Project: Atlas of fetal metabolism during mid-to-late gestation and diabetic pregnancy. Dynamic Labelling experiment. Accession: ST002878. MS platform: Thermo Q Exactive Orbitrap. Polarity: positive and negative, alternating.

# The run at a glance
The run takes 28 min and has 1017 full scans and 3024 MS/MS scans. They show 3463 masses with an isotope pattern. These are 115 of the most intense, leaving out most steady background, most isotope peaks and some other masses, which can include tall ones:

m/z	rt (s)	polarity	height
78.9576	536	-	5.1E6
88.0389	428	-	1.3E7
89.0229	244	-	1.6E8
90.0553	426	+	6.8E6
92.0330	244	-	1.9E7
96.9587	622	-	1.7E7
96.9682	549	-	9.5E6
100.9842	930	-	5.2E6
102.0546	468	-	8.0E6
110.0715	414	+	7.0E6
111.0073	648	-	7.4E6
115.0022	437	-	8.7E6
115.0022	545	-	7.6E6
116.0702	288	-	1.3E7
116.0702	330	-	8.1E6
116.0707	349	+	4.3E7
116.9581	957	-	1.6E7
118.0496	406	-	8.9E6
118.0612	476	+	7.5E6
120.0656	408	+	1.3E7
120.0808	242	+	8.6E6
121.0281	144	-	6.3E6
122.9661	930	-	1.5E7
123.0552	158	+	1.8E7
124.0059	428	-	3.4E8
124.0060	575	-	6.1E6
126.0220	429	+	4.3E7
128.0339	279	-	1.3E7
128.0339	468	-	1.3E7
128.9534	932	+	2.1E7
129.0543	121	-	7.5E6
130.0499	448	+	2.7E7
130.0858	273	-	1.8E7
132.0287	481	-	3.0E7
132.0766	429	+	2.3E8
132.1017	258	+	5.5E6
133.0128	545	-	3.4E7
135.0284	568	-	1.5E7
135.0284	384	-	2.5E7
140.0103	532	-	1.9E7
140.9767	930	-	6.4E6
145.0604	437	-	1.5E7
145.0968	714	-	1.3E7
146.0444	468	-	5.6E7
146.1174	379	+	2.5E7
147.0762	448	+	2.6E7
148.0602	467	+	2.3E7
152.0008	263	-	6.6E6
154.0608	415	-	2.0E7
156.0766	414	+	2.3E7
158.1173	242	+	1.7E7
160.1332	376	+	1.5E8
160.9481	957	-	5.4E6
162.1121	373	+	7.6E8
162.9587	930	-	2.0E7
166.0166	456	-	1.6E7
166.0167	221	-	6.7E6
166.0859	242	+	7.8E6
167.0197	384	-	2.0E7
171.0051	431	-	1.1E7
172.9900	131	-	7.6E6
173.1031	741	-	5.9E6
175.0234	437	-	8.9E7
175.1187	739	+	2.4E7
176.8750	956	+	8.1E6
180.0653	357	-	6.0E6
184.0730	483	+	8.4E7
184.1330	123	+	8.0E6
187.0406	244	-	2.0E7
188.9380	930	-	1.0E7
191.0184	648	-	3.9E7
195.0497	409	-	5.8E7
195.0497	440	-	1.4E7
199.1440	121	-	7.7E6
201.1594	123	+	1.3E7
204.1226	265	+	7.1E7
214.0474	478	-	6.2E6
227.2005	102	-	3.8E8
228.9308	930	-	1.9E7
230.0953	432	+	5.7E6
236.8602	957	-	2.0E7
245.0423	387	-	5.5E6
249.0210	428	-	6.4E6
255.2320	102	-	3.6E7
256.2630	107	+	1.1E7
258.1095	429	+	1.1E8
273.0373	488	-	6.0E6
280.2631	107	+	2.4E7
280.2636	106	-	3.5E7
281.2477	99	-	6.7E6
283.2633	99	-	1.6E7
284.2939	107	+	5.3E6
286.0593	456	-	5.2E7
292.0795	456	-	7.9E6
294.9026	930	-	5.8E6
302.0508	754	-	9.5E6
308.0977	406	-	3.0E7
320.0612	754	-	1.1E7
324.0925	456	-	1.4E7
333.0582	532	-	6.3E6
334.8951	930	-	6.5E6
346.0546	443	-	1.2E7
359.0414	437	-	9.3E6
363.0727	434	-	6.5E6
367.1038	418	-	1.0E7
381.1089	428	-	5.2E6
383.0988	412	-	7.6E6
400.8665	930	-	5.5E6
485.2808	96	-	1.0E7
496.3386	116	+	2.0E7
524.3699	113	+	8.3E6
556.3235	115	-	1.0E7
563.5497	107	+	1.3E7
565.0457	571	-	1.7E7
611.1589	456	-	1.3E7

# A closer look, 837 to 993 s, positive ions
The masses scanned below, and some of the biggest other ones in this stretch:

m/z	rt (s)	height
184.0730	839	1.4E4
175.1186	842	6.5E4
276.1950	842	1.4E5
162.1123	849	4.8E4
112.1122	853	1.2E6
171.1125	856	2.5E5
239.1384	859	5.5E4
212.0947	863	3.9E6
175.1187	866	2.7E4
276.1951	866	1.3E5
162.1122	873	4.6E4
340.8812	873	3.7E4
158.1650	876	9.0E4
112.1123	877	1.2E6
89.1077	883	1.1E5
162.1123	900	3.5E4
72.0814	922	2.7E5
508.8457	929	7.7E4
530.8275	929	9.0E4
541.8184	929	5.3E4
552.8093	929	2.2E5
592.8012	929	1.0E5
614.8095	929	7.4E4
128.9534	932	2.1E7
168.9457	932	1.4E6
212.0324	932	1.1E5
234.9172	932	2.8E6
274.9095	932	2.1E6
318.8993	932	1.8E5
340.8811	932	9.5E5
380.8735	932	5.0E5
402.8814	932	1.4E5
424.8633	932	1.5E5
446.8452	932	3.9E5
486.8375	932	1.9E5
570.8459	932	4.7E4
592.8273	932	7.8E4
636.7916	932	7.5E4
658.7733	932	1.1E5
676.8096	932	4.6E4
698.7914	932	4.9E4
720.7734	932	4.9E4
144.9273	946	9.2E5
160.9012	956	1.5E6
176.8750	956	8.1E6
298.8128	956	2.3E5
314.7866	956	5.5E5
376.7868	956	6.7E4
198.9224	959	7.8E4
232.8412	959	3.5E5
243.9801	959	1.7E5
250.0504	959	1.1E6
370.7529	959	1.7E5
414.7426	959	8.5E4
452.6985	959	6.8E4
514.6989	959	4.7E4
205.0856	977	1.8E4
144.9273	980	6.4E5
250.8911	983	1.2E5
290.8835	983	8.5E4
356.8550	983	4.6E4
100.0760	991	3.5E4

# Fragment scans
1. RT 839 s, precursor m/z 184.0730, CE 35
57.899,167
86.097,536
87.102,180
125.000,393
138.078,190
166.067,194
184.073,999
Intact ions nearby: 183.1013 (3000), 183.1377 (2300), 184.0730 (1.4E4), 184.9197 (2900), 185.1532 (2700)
Composition C5H15NO4P+; not identified further.
Peak assignments: 184.073 precursor; 125.000 C2H6O4P+ loss of C3H9N; 86.097 C5H12N+ loss of H3PO4

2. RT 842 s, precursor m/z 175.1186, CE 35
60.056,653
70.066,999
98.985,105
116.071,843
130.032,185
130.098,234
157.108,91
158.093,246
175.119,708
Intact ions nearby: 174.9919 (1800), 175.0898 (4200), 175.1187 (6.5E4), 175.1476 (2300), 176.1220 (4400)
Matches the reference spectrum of Arginine. Formula C6H14N4O2, ion [M+H]+, structure N=C(N)NCCCC(N)C(=O)O.
Peak assignments: 175.119 precursor; 158.093 C6H12N3O2+ loss of NH3; 157.108 C6H13N4O+ loss of H2O; 130.098 C5H12N3O+ loss of CH3NO; 116.071 C5H10NO2+ loss of CH5N3; 70.066 C4H8N+

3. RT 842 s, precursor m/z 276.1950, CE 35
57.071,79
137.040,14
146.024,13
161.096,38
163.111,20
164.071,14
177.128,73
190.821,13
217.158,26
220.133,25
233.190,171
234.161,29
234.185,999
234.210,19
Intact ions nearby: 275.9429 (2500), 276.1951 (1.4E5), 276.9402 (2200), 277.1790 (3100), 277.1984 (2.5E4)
Composition C17H26NO2+; not identified further.
Peak assignments: 234.185 C15H24NO+ loss of C2H2O; 233.190 C16H25O+ loss of HNCO; 177.128 C12H17O+ loss of C5H9NO; 57.071 C4H9+

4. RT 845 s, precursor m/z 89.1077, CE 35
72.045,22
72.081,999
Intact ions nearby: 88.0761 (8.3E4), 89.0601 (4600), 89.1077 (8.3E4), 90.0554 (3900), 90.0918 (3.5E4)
[M+H]+ of C4H12N2, probably Putrescine, NCCCCN. Likely class: Organonitrogen compounds.
Chance of each structure for C4H12N2 [M+H]+: Putrescine, NCCCCN 72%; other 28%
Peak assignments: 72.081 C4H10N+ loss of NH3

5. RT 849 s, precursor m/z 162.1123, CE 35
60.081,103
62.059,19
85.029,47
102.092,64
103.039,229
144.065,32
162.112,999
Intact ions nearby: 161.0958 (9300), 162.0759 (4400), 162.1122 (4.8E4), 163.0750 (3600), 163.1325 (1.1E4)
Composition C7H16NO3+; not identified further.
Peak assignments: 162.112 precursor; 103.039 C4H7O3+ loss of C3H9N; 102.092 C5H12NO+ loss of C2H4O2; 85.029 C4H5O2+; 60.081 C3H10N+

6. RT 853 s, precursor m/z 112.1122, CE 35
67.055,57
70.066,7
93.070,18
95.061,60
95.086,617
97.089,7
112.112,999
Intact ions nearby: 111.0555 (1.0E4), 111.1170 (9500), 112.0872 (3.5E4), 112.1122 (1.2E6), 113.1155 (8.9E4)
Composition C7H14N+; not identified further.
Peak assignments: 112.112 precursor; 95.086 C7H11+ loss of NH3; 67.055 C5H7+ loss of C2H7N

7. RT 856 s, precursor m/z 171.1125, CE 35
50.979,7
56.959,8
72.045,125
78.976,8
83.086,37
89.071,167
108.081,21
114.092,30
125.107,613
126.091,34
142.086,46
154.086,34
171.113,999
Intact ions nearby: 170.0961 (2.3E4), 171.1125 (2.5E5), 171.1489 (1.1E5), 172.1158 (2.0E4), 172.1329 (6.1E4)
Composition C8H15N2O2+; not identified further.
Peak assignments: 171.113 precursor; 154.086 C8H12NO2+ loss of NH3; 142.086 C7H12NO2+ loss of CH3N; 126.091 C7H12NO+ loss of CH3NO; 125.107 C7H13N2+ loss of CH2O2; 114.092 C6H12NO+ loss of C2H3NO; 89.071 C3H9N2O+ loss of C5H6O; 83.086 C6H11+ loss of C2H4N2O2; 72.045 C3H6NO+ loss of C5H9NO

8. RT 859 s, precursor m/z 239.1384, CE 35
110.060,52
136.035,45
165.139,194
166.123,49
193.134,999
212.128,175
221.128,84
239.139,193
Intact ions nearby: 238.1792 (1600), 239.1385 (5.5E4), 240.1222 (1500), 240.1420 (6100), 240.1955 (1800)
Composition C12H19N2O3+; not identified further. Likely class: Carboxylic acids and derivatives.
Chance of each structure for C12H18N2O3 [M+H]+: O=C(O)C1C2CNCC(C2)C2CCCC(=O)N21 4%; 2-amino-6-(2-formyl-5-methylpyrrol-1-yl)hexanoic acid, Cc1ccc(C=O)n1CCCCC(N)C(=O)O (in silico) 4%; O=C(O)C1CC2(CN1)CC1(CCCC1)NC2=O 3%; other 89%
Peak assignments: 239.139 precursor; 221.128 C12H17N2O2+ loss of H2O; 212.128 C11H18NO3+ loss of HCN; 193.134 C11H17N2O+ loss of CH2O2; 166.123 C10H16NO+ loss of C2H3NO2; 165.139 C10H17N2+ loss of C2H2O3; 110.060 C6H8NO+

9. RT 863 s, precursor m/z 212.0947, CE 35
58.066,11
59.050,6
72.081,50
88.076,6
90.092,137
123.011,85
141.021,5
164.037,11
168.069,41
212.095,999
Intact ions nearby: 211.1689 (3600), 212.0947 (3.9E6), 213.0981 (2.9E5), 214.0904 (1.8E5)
Composition C7H18NO4S+; not identified further. Likely class: Organic sulfonic acids and derivatives.
Peak assignments: 212.095 precursor; 168.069 C5H14NO3S+ loss of C2H4O; 164.037 C5H10NO3S+; 123.011 C3H7O3S+ loss of C4H11NO; 90.092 C4H12NO+; 88.076 C4H10NO+; 72.081 C4H10N+; 59.050 C3H7O+; 58.066 C3H8N+

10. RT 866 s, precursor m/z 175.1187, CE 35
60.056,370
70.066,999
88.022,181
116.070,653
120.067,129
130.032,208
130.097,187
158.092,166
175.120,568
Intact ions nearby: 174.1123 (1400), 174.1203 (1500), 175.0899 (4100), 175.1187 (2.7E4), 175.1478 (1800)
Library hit: Arginine; C6H14N4O2; [M+H]+; N=C(N)NCCCC(N)C(=O)O.
Peak assignments: 175.120 precursor; 158.092 C6H12N3O2+ loss of NH3; 130.097 C5H12N3O+ loss of CH3NO; 116.070 C5H10NO2+ loss of CH5N3; 70.066 C4H8N+

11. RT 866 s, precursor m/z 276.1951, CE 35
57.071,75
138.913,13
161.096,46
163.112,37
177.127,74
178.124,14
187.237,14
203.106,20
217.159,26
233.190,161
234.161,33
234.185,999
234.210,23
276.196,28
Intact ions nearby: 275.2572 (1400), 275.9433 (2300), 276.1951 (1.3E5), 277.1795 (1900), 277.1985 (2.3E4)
Composition C17H26NO2+; not identified further.
Peak assignments: 276.196 precursor; 234.185 C15H24NO+ loss of C2H2O; 233.190 C16H25O+ loss of HNCO; 177.127 C12H17O+ loss of C5H9NO; 161.096 C11H13O+; 57.071 C4H9+

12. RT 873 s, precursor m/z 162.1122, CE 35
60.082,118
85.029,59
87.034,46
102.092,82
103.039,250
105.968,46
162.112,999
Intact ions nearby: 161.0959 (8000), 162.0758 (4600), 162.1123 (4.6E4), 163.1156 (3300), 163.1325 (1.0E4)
Composition C7H16NO3+; not identified further.
Peak assignments: 162.112 precursor; 103.039 C4H7O3+ loss of C3H9N; 102.092 C5H12NO+ loss of C2H4O2; 85.029 C4H5O2+; 60.082 C3H10N+

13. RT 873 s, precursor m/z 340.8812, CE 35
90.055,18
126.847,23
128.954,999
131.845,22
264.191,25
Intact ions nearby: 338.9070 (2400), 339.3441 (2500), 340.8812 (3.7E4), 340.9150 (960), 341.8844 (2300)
Reads as inorganic or metal-containing ion.

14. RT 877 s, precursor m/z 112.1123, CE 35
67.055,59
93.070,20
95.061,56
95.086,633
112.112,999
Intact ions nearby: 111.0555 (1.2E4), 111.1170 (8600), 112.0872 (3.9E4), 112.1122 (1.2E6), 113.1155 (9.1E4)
Composition C7H14N+; not identified further.
Peak assignments: 112.112 precursor; 95.086 C7H11+ loss of NH3; 67.055 C5H7+ loss of C2H7N

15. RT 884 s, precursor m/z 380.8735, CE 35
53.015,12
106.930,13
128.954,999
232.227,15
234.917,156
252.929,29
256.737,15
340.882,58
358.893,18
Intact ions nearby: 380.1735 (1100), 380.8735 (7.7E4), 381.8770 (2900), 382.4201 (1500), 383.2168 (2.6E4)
Reads as inorganic or metal-containing ion.

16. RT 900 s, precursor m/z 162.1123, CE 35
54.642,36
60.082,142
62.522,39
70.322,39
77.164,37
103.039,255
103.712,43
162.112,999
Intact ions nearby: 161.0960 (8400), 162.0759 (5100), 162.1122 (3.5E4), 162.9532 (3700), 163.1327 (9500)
Composition C7H16NO3+; not identified further. This scan alone may not settle the call.
Peak assignments: 162.112 precursor; 103.039 C4H7O3+ loss of C3H9N; 60.082 C3H10N+

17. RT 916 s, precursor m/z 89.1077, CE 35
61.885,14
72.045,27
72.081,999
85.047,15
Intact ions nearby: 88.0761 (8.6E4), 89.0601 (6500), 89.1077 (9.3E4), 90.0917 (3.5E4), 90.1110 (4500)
Tentatively Putrescine, NCCCCN or a related isomer (C4H12N2, [M+H]+). Likely class: Organonitrogen compounds.
Chance of each structure for C4H12N2 [M+H]+: Putrescine, NCCCCN 45%; other 55%
Peak assignments: 72.081 C4H10N+ loss of NH3

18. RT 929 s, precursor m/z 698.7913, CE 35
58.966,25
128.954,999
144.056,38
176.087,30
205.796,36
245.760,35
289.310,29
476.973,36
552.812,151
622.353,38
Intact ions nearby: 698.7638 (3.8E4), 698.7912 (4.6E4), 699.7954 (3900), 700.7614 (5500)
Reads as inorganic or metal-containing ion.

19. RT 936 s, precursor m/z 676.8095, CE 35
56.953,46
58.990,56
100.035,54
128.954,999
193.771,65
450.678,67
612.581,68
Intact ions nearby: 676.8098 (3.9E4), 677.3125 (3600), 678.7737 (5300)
Reads as inorganic or metal-containing ion.

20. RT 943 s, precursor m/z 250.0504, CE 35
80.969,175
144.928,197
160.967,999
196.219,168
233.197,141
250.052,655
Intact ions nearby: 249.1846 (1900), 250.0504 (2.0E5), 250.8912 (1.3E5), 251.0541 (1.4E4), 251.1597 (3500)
Composition C7H17KNO4S+; not identified further. This ion alone may not settle the call.
Peak assignments: 250.052 precursor; 160.967 C3H6KO3S+ loss of C4H11NO

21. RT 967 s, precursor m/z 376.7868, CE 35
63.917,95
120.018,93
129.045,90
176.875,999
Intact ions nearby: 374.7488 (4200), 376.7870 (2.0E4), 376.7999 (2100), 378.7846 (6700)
Reads as inorganic or metal-containing ion.

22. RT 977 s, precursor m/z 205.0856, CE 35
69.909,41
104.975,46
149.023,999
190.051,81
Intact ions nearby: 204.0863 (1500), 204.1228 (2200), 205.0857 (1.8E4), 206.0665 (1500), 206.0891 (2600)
Composition C12H13O3+; not identified further.
Chance of each structure for C12H14O4 [M+H-H2O]+: Diethyl phthalate, CCOC(=O)c1ccccc1C(=O)OCC 27%; Monobutyl phthalate, CCCCOC(=O)c1ccccc1C(=O)O 3%; other 70%
Peak assignments: 149.023 C8H5O3+ loss of C4H8

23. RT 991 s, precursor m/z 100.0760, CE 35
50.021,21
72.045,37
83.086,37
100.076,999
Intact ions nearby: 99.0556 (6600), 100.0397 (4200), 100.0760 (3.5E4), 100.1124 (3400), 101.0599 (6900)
Best ion formula, uncertain: C5H10NO+. This scan alone may not settle the call.

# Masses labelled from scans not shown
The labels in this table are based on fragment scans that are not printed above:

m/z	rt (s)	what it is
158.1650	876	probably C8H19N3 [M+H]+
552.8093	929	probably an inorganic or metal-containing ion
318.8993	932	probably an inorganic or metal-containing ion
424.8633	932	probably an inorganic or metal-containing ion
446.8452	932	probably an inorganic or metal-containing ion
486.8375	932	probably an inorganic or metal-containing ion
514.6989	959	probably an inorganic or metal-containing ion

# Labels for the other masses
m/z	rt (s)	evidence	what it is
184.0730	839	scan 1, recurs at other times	C5H15NO4P+ (perhaps background, or a peak's tail)
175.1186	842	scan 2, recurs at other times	putatively Arginine, C6H14N4O2 [M+H]+ (perhaps background, or a peak's tail)
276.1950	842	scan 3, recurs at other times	C17H26NO2+ (perhaps background, or a peak's tail)
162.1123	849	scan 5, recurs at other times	C7H16NO3+ (perhaps background, or a peak's tail)
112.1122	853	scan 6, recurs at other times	C7H14N+ (perhaps background, or a peak's tail)
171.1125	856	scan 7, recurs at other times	C8H15N2O2+ (perhaps background, or a peak's tail)
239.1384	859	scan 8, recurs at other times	C12H19N2O3+ (perhaps background, or a peak's tail)
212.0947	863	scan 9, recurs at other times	C7H18NO4S+ (perhaps background, or a peak's tail)
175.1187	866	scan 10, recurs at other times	putatively Arginine, C6H14N4O2 [M+H]+ (perhaps background, or a peak's tail)
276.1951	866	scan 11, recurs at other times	C17H26NO2+ (perhaps background, or a peak's tail)
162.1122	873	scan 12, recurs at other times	C7H16NO3+ (perhaps background, or a peak's tail)
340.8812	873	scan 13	probably an inorganic or metal-containing ion
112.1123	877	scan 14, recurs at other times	C7H14N+ (perhaps background, or a peak's tail)
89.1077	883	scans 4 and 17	likely Putrescine, C4H12N2 [M+H]+
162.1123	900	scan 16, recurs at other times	probably C7H16NO3+ (perhaps background, or a peak's tail)
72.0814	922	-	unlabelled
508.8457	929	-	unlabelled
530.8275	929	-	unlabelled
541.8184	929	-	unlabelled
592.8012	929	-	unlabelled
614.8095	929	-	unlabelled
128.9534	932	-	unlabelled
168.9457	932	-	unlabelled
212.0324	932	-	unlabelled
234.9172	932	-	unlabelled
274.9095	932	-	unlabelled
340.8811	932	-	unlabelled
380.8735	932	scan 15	probably an inorganic or metal-containing ion
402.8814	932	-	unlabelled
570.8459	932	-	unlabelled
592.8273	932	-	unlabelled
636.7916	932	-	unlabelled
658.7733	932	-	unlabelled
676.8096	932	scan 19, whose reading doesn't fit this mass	unlabelled
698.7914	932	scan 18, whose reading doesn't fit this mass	unlabelled
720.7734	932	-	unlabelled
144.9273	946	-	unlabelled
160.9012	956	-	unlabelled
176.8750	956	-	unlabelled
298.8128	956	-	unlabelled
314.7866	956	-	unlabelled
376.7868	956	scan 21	probably an inorganic or metal-containing ion
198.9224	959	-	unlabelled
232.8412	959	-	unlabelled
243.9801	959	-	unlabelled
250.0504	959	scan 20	probably C7H17KNO4S+
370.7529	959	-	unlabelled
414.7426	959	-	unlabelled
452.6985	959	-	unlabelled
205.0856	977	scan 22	C12H13O3+
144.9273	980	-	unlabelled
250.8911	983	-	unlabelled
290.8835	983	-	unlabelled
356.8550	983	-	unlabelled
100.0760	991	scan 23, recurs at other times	tentatively C5H10NO+ (perhaps background, or a peak's tail)